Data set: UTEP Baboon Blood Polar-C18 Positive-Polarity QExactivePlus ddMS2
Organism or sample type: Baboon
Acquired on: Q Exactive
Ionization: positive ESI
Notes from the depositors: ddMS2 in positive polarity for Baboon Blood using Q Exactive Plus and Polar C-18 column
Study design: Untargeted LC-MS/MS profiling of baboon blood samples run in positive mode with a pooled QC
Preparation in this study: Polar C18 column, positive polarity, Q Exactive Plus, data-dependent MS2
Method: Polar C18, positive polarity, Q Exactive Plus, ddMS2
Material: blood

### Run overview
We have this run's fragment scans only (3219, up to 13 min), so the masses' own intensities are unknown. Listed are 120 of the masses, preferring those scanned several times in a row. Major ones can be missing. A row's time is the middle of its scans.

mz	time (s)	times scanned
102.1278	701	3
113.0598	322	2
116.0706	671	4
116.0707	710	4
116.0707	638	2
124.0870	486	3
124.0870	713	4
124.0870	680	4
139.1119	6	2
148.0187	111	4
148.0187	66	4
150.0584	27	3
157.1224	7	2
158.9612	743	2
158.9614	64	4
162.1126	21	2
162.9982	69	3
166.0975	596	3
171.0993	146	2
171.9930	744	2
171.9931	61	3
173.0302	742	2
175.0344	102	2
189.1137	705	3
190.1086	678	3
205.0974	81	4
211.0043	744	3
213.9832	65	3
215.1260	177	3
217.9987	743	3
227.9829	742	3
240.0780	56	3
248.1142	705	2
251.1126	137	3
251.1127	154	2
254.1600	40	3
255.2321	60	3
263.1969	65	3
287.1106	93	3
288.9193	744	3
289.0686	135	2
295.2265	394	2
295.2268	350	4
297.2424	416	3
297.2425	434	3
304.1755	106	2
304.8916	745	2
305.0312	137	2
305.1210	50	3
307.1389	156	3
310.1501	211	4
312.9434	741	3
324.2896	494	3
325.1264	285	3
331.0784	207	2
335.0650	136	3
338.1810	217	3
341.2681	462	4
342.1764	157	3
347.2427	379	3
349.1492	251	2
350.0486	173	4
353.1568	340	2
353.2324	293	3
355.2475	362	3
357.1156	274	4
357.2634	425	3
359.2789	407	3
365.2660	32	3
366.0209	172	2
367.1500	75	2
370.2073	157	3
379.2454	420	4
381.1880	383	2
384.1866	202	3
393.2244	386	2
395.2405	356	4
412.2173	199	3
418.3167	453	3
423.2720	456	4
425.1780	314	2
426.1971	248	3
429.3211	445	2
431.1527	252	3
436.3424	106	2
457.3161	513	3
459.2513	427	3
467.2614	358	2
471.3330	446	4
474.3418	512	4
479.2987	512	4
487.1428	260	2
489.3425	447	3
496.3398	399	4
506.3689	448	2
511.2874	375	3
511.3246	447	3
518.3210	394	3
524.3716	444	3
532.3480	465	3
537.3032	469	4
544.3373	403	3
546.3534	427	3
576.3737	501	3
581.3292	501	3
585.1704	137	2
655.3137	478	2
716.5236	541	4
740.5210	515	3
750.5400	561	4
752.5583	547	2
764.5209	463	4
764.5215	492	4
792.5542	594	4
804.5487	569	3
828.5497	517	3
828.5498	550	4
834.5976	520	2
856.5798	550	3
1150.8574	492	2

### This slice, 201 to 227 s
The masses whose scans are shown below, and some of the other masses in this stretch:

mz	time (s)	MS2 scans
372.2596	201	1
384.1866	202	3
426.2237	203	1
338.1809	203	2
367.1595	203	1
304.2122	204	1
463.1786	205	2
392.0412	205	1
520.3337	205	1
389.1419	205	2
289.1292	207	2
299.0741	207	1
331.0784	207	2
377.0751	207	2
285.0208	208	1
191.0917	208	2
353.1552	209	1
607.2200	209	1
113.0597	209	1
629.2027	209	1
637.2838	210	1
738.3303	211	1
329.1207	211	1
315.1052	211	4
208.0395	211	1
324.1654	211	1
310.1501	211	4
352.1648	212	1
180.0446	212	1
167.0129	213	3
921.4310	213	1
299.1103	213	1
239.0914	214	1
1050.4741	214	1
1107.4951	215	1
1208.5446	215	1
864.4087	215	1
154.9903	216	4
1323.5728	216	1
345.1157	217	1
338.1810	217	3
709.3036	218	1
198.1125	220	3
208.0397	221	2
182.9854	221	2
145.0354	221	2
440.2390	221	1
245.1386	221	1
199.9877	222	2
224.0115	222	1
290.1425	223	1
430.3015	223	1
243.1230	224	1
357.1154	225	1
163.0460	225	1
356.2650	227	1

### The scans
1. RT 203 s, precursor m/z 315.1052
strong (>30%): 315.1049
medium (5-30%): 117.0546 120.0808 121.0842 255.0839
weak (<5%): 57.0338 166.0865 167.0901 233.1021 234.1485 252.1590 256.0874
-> Precursor loses C2H4O2 to 255.0839. Low-mass fragments fit 120.0808 C8H10N+, 117.0546 C5H9O3+, 57.0338 C3H5O+. Often a marker: 120.0808 (phenylalanine immonium); isomers are possible. No formula scored well. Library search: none.

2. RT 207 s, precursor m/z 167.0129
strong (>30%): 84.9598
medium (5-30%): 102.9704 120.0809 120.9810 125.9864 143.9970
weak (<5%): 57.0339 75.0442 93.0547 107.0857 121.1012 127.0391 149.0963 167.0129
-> Reads as inorganic or metal-containing ion. (p = 0.80)

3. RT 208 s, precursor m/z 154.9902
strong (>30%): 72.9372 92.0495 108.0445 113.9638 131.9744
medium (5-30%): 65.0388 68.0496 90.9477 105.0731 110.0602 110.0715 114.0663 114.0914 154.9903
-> Probably not a sample metabolite as such: iron adduct ion, FeC4H7N2O+. A better scan would help confirm this. (p = 0.94)

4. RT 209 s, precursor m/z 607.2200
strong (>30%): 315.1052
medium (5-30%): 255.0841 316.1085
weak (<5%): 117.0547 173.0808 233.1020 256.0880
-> Ion C24H40NaO16+, likely [2M+Na]+ of C12H20O8; structure open. (p = 0.91). Likely class: Glycerolipids. This ion alone may not settle the call.
Peak formulas, by exact mass:
- 117.0547 C5H9O3+
- 255.0841 C10H16NaO6+
- 315.1052 C12H20NaO8+

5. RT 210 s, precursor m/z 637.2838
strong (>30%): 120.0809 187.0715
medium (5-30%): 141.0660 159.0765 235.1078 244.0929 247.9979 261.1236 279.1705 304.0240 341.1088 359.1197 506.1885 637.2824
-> Ion C28H41N6O11+, likely [M+H]+ of C28H40N6O11; structure open. (p = 0.96). Likely class: Polypeptides.
Peak formulas, by exact mass:
- 120.0809 C8H10N+
- 141.0660 C6H9N2O2+
- 159.0765 C6H11N2O3+
- 187.0715 C7H11N2O4+
- 235.1078 C12H15N2O3+
- 244.0929 C9H14N3O5+
- 261.1236 C14H17N2O3+
- 279.1705 C15H23N2O3+
- 359.1197 C13H19N4O8+
- 506.1885 C22H28N5O9+
- 637.2824 C28H41N6O11+ precursor

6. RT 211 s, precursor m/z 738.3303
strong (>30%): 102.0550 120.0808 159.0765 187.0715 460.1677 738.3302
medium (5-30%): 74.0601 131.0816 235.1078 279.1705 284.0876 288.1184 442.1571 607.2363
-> Low-mass fragments fit 159.0765 C6H11N2O3+, 131.0816 C5H11N2O2+, 120.0808 C8H10N+, 102.0550 C4H8NO2+, 74.0601 C3H8NO+. Often a marker: 120.0808 (phenylalanine immonium); isomers are possible. Ranked ion formulas (unconfirmed): C31H52N3O17+ 0.10. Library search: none.

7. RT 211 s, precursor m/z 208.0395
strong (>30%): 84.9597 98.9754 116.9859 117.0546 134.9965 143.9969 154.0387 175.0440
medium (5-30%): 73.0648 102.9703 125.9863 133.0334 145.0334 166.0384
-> Reads as inorganic or metal-containing ion. A better scan would help confirm this. (p = 0.78)

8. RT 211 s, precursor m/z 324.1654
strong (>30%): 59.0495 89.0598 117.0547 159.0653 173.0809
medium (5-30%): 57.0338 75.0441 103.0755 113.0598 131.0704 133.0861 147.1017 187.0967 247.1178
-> Ion C13H26NO8+, likely [M+NH4]+ of C13H22O8; structure open. (p = 0.97).
Peak formulas, by exact mass:
- 57.0338 C3H5O+
- 59.0495 C3H7O+
- 75.0441 C3H7O2+
- 89.0598 C4H9O2+
- 103.0755 C5H11O2+
- 113.0598 C6H9O2+
- 117.0547 C5H9O3+
- 131.0704 C6H11O3+
- 133.0861 C6H13O3+
- 147.1017 C7H15O3+
- 159.0653 C7H11O4+
- 173.0809 C8H13O4+
- 187.0967 C9H15O4+
- 247.1178 C11H19O6+

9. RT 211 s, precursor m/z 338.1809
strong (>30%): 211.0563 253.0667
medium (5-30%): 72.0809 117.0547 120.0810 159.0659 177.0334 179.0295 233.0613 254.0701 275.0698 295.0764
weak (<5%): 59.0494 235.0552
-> Best ion formula, uncertain: C14H28NO8+. A better scan would help confirm this. Some main peaks are unassigned, so the spectrum may be mixed.

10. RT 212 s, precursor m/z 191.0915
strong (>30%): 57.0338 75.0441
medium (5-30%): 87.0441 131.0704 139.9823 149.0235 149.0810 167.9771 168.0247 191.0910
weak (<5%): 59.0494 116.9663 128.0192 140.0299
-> Ion C8H15O5+, likely [M+H]+ of C8H14O5; structure open. (p = 0.78).
Peak formulas, by exact mass:
- 57.0338 C3H5O+
- 59.0494 C3H7O+
- 75.0441 C3H7O2+
- 87.0441 C4H7O2+
- 131.0704 C6H11O3+
- 149.0810 C6H13O4+
- 191.0910 C8H15O5+ precursor

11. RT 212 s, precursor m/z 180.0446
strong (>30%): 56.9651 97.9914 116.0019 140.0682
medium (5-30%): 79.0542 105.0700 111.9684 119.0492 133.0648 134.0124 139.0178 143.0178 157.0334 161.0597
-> Low-mass fragments fit 105.0700 C8H9+. No formula scored well. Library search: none.

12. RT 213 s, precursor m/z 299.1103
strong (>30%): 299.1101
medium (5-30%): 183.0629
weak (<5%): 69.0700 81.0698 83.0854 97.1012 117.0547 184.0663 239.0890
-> Ion C12H20NaO7+, likely [M+Na]+ of C12H20O7; structure open. (p = 0.99).
Peak formulas, by exact mass:
- 69.0700 C5H9+
- 81.0698 C6H9+
- 83.0854 C6H11+
- 97.1012 C7H13+
- 117.0547 C5H9O3+
- 183.0629 C7H12NaO4+
- 239.0890 C10H16NaO5+
- 299.1101 C12H20NaO7+ precursor

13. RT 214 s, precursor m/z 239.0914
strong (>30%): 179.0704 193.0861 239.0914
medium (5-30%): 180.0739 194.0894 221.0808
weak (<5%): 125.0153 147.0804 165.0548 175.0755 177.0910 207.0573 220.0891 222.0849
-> Ion C12H15O5+, likely [M+H]+ of C12H14O5; structure open. (p = 0.98).
Peak formulas, by exact mass:
- 179.0704 C10H11O3+
- 193.0861 C11H13O3+
- 221.0808 C12H13O4+
- 239.0914 C12H15O5+ precursor
Possible structures for C12H14O5 [M+H]+ (probability):
- 3-carboxy-4-methyl-5-propylene-2-furanpropanoic acid, CC=Cc1oc(CCC(=O)O)c(C(=O)O)c1C 35%
- 3,4-dimethyl-5-carboxyethyl-2-furanacrylic acid, Cc1c(C=CC(=O)O)oc(CCC(=O)O)c1C 14%
- CC1=CC(=O)C(CC(=O)O)(CC(=O)O)C(C)=C1 4%
- CC1=CC=C(C)C(CC(=O)O)(CC(=O)O)C1=O 3%
- other 44%

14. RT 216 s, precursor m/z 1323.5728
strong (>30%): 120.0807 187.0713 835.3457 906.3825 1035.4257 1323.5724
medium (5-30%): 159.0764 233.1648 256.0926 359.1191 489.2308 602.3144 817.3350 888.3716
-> Low-mass fragments fit 159.0764 C6H11N2O3+, 120.0807 C8H10N+. Often a marker: 120.0807 (phenylalanine immonium); isomers are possible. No formula scored well. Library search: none.

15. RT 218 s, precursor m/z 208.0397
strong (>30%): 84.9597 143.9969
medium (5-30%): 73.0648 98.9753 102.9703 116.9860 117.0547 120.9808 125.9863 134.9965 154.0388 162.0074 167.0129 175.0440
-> Probably not a sample metabolite as such: calcium adduct ion, CaC7H10N3O2+. (p = 0.63)

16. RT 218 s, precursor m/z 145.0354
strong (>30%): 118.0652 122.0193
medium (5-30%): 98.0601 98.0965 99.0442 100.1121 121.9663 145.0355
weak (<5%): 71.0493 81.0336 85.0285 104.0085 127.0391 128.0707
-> Low-mass fragments fit 99.0442 C5H7O2+. No formula scored well. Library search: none.

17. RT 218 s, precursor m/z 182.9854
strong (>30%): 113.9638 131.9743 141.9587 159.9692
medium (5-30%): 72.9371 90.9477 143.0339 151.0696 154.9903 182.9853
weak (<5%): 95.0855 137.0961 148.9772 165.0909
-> Reads as inorganic or metal-containing ion. (p = 0.80)

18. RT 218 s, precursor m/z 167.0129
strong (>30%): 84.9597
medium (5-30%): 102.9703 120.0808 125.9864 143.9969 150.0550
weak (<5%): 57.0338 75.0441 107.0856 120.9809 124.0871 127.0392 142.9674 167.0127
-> Reads as inorganic or metal-containing ion. (p = 0.80)

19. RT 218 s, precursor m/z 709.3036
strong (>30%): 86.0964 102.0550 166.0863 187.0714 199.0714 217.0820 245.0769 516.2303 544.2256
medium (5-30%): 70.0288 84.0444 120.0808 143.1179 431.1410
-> Ion C31H45N6O13+, likely [M+H]+ of C31H44N6O13; structure open. (p = 0.97). Likely class: Polypeptides.
Peak formulas, by exact mass:
- 70.0288 C3H4NO+
- 84.0444 C4H6NO+
- 86.0964 C5H12N+
- 102.0550 C4H8NO2+
- 120.0808 C8H10N+
- 143.1179 C7H15N2O+
- 166.0863 C9H12NO2+
- 187.0714 C7H11N2O4+
- 199.0714 C8H11N2O4+
- 217.0820 C8H13N2O5+
- 245.0769 C9H13N2O6+
- 431.1410 C16H23N4O10+
- 516.2303 C21H34N5O10+
- 544.2256 C22H34N5O11+
Possible structures for C31H44N6O13 [M+H]+ (probability):
- CCC(C)C(NC(=O)CNC(=O)C(CCC(=O)O)NC(=O)C(CCC(=O)O)NC(=O)C(N)CC(=O)O)C(=O)NC(Cc1ccccc1)C(=O)O (in silico) 11%
- CC(C)CC(NC(=O)CNC(=O)C(CCC(=O)O)NC(=O)C(CCC(=O)O)NC(=O)C(N)CC(=O)O)C(=O)NC(Cc1ccccc1)C(=O)O (in silico) 6%
- other 83%

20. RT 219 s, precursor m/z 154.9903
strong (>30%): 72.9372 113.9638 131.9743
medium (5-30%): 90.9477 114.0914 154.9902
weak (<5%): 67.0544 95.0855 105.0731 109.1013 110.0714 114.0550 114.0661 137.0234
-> Reads as inorganic or metal-containing ion. (p = 0.80)

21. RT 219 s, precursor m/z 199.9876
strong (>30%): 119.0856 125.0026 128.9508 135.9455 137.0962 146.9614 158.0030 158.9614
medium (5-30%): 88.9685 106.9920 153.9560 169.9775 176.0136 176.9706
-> Probably not a sample metabolite as such: iron adduct ion, FeC5H8N2O3+. (p = 0.96)

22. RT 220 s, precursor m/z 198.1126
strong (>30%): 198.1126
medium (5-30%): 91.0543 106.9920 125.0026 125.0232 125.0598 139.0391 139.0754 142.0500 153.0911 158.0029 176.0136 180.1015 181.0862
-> Best ion formula, uncertain: C10H16NO3+. (p = 0.76).
Peak formulas, by exact mass:
- 91.0543 C7H7+
- 125.0232 C6H5O3+
- 125.0598 C7H9O2+
- 139.0391 C7H7O3+
- 139.0754 C8H11O2+
- 142.0500 C6H8NO3+
- 153.0911 C9H13O2+
- 180.1015 C10H14NO2+
- 181.0862 C10H13O3+
- 198.1126 C10H16NO3+ precursor

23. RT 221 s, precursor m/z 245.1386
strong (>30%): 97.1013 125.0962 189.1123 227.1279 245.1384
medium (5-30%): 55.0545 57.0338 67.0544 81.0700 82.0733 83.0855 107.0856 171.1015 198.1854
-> The ion is C12H21O5+. (p = 1.00).
Peak formulas, by exact mass:
- 55.0545 C4H7+
- 57.0338 C3H5O+
- 67.0544 C5H7+
- 81.0700 C6H9+
- 83.0855 C6H11+
- 97.1013 C7H13+
- 107.0856 C8H11+
- 125.0962 C8H13O+
- 171.1015 C9H15O3+
- 189.1123 C9H17O4+
- 227.1279 C12H19O4+
- 245.1384 C12H21O5+ precursor

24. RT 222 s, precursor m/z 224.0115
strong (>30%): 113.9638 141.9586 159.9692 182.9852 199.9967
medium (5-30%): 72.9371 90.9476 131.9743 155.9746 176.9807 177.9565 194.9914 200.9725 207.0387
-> Reads as inorganic or metal-containing ion. (p = 0.80)

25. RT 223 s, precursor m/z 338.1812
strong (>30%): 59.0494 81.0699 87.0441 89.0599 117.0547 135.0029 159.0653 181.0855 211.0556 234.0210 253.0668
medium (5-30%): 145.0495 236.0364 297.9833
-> Best ion formula, uncertain: C14H28NO8+. A better scan would help confirm this. (p = 0.74).
Peak formulas, by exact mass:
- 59.0494 C3H7O+
- 81.0699 C6H9+
- 87.0441 C4H7O2+
- 89.0599 C4H9O2+
- 117.0547 C5H9O3+
- 145.0495 C6H9O4+
- 159.0653 C7H11O4+
- 181.0855 C10H13O3+

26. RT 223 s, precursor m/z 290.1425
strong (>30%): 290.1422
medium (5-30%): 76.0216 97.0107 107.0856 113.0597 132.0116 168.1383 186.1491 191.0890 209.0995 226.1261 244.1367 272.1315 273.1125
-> Ion C13H24NO4S+, likely [M+H]+ of C13H23NO4S; structure open. (p = 0.91). Likely class: Carboxylic acids and derivatives.
Peak formulas, by exact mass:
- 76.0216 C2H6NS+
- 97.0107 C5H5S+
- 107.0856 C8H11+
- 113.0597 C6H9O2+
- 132.0116 C4H6NO2S+
- 168.1383 C10H18NO+
- 186.1491 C10H20NO2+
- 191.0890 C12H15S+
- 209.0995 C12H17OS+
- 226.1261 C12H20NOS+
- 244.1367 C12H22NO2S+
- 272.1315 C13H22NO3S+
- 290.1422 C13H24NO4S+ precursor
Possible structures for C13H23NO4S [M+H]+ (probability):
- O=C(O)CCCCCCCCC1NC(C(=O)O)CS1 (in silico) 18%
- other 82%

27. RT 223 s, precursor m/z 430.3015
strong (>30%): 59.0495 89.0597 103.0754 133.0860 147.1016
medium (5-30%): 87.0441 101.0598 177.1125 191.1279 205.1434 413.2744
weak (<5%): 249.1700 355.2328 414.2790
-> Ion C19H44NO9+, likely [M+NH4]+ of C19H40O9; structure open. (p = 0.96). Likely class: Organooxygen compounds.
Peak formulas, by exact mass:
- 59.0495 C3H7O+
- 87.0441 C4H7O2+
- 89.0597 C4H9O2+
- 101.0598 C5H9O2+
- 103.0754 C5H11O2+
- 133.0860 C6H13O3+
- 147.1016 C7H15O3+
- 177.1125 C8H17O4+
- 191.1279 C9H19O4+
- 205.1434 C10H21O4+
- 355.2328 C16H35O8+
- 413.2744 C19H41O9+

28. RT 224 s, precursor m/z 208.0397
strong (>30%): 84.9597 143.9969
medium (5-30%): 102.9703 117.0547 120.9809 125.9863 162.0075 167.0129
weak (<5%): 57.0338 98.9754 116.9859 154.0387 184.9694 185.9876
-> Probably not a sample metabolite as such: calcium adduct ion, CaC7H10N3O2+. (p = 0.63)

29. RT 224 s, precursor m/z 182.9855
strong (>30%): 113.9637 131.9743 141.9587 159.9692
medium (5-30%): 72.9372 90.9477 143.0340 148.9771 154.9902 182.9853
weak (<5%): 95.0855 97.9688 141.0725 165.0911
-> Reads as inorganic or metal-containing ion. (p = 0.80)

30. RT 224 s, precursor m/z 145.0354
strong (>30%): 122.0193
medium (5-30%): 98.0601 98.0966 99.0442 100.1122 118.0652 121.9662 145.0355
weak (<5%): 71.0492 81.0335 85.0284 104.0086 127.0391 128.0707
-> Low-mass fragments fit 99.0442 C5H7O2+. No formula scored well. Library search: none.

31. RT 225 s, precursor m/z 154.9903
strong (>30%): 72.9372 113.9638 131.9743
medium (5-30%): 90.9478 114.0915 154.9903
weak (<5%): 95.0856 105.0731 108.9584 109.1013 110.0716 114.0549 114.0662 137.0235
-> Reads as inorganic or metal-containing ion. (p = 0.80)

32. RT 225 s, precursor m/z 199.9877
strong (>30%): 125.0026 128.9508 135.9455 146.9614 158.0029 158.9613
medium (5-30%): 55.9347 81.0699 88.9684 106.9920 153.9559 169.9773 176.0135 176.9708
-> Probably not a sample metabolite as such: iron adduct ion, FeC5H8N2O3+. (p = 0.95)

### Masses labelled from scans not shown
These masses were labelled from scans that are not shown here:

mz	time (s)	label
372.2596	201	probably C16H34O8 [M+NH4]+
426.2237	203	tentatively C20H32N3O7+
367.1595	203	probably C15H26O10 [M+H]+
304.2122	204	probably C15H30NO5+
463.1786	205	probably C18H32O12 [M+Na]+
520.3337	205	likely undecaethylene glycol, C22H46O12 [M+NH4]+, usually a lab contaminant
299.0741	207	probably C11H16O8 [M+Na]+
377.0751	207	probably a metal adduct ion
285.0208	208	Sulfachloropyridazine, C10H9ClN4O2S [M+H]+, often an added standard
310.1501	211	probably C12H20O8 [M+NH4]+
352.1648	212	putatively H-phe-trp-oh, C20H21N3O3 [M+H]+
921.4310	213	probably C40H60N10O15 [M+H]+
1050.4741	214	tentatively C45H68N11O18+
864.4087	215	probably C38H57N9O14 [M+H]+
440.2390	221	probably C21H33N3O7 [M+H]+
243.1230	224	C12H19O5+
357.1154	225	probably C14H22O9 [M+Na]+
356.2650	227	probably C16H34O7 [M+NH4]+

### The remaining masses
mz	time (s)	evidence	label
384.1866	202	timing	probably [M+NH4]+ of the molecule that gives 367.1595 (C15H26O10)
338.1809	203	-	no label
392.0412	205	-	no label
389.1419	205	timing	probably [M+Na]+ of the molecule that gives 367.1595 (C15H26O10)
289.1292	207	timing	probably [M+H-H2O]+ of the molecule that gives 324.1654 (C13H22O8)
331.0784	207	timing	probably [M+K]+ of the molecule that gives 310.1501 (C12H20O8)
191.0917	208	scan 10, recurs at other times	probably C8H14O5 [M+H]+ (perhaps background, or a peak's tail)
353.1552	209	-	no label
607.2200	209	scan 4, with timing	probably [2M+Na]+ of the molecule that gives 310.1501 (C12H20O8)
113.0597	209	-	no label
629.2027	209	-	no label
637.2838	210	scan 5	probably C28H40N6O11 [M+H]+
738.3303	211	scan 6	no label
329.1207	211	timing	probably [M+Na]+ of the molecule that gives 324.1654 (C13H22O8)
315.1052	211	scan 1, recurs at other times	no label (perhaps background, or a peak's tail)
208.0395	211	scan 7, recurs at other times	probably an inorganic or metal-containing ion (perhaps background, or a peak's tail)
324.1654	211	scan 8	probably C13H22O8 [M+NH4]+
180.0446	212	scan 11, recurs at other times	no label (perhaps background, or a peak's tail)
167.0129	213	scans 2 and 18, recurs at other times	probably an inorganic or metal-containing ion (perhaps background, or a peak's tail)
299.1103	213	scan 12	probably C12H20O7 [M+Na]+
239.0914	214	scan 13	probably C12H14O5 [M+H]+
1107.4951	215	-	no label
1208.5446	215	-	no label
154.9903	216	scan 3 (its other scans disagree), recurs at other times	probably an iron adduct ion (perhaps background, or a peak's tail)
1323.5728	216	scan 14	no label
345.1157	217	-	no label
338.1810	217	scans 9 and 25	tentatively C14H28NO8+ (the spectrum may be mixed)
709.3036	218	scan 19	probably C31H44N6O13 [M+H]+
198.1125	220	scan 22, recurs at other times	tentatively C10H16NO3+ (perhaps background, or a peak's tail)
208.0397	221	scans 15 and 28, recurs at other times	probably a calcium adduct ion (perhaps background, or a peak's tail)
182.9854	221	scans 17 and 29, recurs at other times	probably an inorganic or metal-containing ion (perhaps background, or a peak's tail)
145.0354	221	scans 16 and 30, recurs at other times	no label (perhaps background, or a peak's tail)
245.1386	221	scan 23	C12H21O5+
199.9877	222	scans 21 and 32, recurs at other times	probably an iron adduct ion (perhaps background, or a peak's tail)
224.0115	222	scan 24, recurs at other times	probably an inorganic or metal-containing ion (perhaps background, or a peak's tail)
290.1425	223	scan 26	probably C13H23NO4S [M+H]+
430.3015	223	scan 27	probably C19H40O9 [M+NH4]+
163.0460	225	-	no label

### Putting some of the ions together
- At 203 s, 3 masses probably come from one molecule, C15H26O10: 367.1595 [M+H]+, 389.1419 [M+Na]+ and 384.1866 [M+NH4]+.
- At 211 s, 3 masses probably come from one molecule, C13H22O8: 324.1654 [M+NH4]+, 329.1207 [M+Na]+ and 289.1292 [M+H-H2O]+.
- At 211 s, 3 masses probably come from one molecule, C12H20O8: 310.1501 [M+NH4]+, 331.0784 [M+K]+ and 607.2200 [2M+Na]+.